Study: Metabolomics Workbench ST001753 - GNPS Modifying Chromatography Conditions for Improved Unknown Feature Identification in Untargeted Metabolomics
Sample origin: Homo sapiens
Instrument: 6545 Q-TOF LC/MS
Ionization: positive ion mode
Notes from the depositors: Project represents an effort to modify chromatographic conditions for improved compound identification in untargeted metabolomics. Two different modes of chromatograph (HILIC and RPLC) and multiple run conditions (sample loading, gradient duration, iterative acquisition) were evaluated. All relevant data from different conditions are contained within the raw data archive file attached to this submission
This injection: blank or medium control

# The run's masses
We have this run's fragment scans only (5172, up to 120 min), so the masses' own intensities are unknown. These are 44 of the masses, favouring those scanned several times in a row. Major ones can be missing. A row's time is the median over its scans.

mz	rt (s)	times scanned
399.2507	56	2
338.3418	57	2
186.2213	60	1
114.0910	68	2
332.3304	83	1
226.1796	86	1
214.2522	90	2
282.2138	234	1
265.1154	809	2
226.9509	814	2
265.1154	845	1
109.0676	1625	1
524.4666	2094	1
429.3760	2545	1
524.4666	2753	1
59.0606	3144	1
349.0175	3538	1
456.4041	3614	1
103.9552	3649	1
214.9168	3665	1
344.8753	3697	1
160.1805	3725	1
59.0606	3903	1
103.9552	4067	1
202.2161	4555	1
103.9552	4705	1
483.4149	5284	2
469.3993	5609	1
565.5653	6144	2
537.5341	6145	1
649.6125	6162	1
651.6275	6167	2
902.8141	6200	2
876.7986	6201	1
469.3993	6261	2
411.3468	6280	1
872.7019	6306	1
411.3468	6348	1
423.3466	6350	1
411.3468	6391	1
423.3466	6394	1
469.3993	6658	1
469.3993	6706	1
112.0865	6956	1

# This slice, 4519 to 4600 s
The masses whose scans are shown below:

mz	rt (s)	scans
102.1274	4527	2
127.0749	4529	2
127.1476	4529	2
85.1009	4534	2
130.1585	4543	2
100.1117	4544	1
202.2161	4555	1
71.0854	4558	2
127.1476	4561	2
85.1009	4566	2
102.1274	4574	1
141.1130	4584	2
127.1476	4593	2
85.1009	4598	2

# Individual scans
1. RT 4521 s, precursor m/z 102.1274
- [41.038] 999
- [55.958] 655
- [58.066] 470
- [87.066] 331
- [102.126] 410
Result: Ion C6H16N+, likely [M+H]+ of C6H15N; structure open.
Peak assignments: 58.066 C3H8N+ (C3H8 lost) | 41.038 C3H5+

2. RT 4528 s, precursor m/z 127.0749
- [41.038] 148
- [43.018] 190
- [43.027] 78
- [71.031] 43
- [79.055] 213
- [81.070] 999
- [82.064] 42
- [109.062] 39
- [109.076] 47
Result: Ion C7H11O2+, likely [M+H]+ of C7H10O2; structure open.
Peak assignments: 81.070 C6H9+ (CH2O2 lost) | 79.055 C6H7+ (CH4O2 lost) | 43.018 C2H3O+ (C5H8O lost) | 41.038 C3H5+ (C4H6O2 lost)

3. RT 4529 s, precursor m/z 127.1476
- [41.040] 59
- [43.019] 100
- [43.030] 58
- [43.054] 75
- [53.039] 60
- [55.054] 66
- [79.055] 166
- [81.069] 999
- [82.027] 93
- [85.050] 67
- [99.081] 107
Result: Ion formula C9H19+; adduct and structure open. Some main peaks are unassigned, so the spectrum may be mixed.

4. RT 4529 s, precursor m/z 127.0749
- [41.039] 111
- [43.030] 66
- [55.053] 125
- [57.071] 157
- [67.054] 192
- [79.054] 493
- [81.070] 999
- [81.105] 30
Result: Ion C7H11O2+, likely [M+H]+ of C7H10O2; structure open.
Peak assignments: 81.070 C6H9+ (CH2O2 lost) | 79.054 C6H7+ (CH4O2 lost) | 67.054 C5H7+ (C2H4O2 lost) | 57.071 C4H9+ (C3H2O2 lost) | 41.039 C3H5+ (C4H6O2 lost)

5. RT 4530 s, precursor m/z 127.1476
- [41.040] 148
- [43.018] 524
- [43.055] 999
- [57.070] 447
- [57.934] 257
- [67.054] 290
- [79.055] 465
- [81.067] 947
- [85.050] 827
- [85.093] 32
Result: Ion formula C9H19+; adduct and structure open. Some main peaks are unassigned, so the spectrum may be mixed.

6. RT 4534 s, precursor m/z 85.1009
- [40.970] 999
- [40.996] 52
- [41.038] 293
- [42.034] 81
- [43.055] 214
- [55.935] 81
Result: Ion formula C6H13+; adduct and structure open. Some main peaks are unassigned, so the spectrum may be mixed.

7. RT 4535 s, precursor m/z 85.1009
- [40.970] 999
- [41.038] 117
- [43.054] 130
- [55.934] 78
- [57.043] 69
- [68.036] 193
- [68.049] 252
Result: Ion formula C6H13+; adduct and structure open. Some main peaks are unassigned, so the spectrum may be mixed.

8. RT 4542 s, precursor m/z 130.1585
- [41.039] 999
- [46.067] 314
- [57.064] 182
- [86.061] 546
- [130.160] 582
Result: Ion formula C8H20N+; adduct and structure open.

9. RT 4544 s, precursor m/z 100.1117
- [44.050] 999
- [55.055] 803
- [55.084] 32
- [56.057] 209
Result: Ion C6H14N+, likely [M+H]+ of C6H13N; structure open.
Peak assignments: 55.055 C4H7+ (C2H7N lost) | 44.050 C2H6N+ (C4H8 lost)

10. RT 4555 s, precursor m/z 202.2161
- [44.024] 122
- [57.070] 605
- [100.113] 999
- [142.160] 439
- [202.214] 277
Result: Ion C12H28NO+, likely [M+H]+ of C12H27NO; structure open.
Peak assignments: 202.214 C12H28NO+ precursor | 142.160 C9H20N+ (C3H8O lost) | 100.113 C6H14N+ | 57.070 C4H9+

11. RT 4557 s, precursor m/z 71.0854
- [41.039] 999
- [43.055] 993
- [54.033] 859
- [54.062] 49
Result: Ion formula C5H11+; adduct and structure open.
Peak assignments: 43.055 C3H7+ (C2H4 lost) | 41.039 C3H5+ (C2H6 lost)

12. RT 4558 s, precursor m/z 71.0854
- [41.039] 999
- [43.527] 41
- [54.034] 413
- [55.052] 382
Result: Ion formula C5H11+; adduct and structure open.
Peak assignments: 41.039 C3H5+ (C2H6 lost)

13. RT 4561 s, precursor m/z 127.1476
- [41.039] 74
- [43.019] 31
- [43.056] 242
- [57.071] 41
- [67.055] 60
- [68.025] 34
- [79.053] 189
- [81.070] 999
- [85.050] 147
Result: Ion formula C9H19+; adduct and structure open. Some main peaks are unassigned, so the spectrum may be mixed.

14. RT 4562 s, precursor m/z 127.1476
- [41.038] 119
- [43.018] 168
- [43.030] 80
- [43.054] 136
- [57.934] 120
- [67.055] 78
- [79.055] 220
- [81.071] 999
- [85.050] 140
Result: Ion formula C9H19+; adduct and structure open. Some main peaks are unassigned, so the spectrum may be mixed.

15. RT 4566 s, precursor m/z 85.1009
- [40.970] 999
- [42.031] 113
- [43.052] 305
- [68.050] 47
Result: Ion formula probably C6H13+. Some main peaks are unassigned, so the spectrum may be mixed.

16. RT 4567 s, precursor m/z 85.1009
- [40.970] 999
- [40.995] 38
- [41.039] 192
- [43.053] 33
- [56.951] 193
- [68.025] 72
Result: Ion formula C6H13+; adduct and structure open. Some main peaks are unassigned, so the spectrum may be mixed.

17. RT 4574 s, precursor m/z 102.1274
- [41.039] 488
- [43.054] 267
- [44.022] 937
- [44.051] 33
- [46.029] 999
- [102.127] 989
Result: Ion formula probably C6H16N+. Some main peaks are unassigned, so the spectrum may be mixed.

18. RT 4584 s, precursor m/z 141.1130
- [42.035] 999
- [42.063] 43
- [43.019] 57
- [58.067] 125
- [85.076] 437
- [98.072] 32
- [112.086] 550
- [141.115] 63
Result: Ion formula probably C6H13N4+. Another ion of the same compound would help confirm this.

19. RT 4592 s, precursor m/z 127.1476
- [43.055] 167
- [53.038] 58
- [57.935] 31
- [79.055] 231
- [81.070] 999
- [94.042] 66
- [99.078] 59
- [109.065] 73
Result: Ion formula probably C9H19+. The call may need more than this one scan. Some main peaks are unassigned, so the spectrum may be mixed.

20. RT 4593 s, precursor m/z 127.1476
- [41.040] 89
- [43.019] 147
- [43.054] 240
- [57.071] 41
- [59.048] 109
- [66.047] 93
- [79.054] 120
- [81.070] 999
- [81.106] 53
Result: Ion formula C9H19+; adduct and structure open. Some main peaks are unassigned, so the spectrum may be mixed.

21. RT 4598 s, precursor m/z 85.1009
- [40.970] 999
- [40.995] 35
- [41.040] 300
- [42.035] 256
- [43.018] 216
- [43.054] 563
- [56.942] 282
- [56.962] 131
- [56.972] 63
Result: Ion formula C6H13+; adduct and structure open. Some main peaks are unassigned, so the spectrum may be mixed.

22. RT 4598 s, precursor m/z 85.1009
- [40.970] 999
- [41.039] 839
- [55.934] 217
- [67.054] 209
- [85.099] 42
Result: Ion formula C6H13+; adduct and structure open. Some main peaks are unassigned, so the spectrum may be mixed.

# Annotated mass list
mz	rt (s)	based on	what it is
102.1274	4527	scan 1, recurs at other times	probably C6H15N [M+H]+ (perhaps background, or a peak's tail)
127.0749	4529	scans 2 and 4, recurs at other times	probably C7H10O2 [M+H]+ (perhaps background, or a peak's tail)
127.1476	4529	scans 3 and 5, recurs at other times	probably C9H19+ (the spectrum may be mixed) (perhaps background, or a peak's tail)
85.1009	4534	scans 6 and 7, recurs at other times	probably C6H13+ (the spectrum may be mixed) (perhaps background, or a peak's tail)
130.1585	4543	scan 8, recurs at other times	probably C8H20N+ (perhaps background, or a peak's tail)
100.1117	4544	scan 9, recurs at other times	probably C6H13N [M+H]+ (perhaps background, or a peak's tail)
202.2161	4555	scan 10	probably C12H27NO [M+H]+
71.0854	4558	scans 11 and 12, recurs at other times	C5H11+ (perhaps background, or a peak's tail)
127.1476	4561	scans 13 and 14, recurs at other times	probably C9H19+ (the spectrum may be mixed) (perhaps background, or a peak's tail)
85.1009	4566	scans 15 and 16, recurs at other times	tentatively C6H13+ (the spectrum may be mixed) (perhaps background, or a peak's tail)
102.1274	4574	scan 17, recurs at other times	tentatively C6H16N+ (the spectrum may be mixed) (perhaps background, or a peak's tail)
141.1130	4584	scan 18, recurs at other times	tentatively C6H13N4+ (perhaps background, or a peak's tail)
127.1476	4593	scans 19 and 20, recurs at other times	tentatively C9H19+ (the spectrum may be mixed) (perhaps background, or a peak's tail)
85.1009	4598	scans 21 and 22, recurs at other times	probably C6H13+ (the spectrum may be mixed) (perhaps background, or a peak's tail)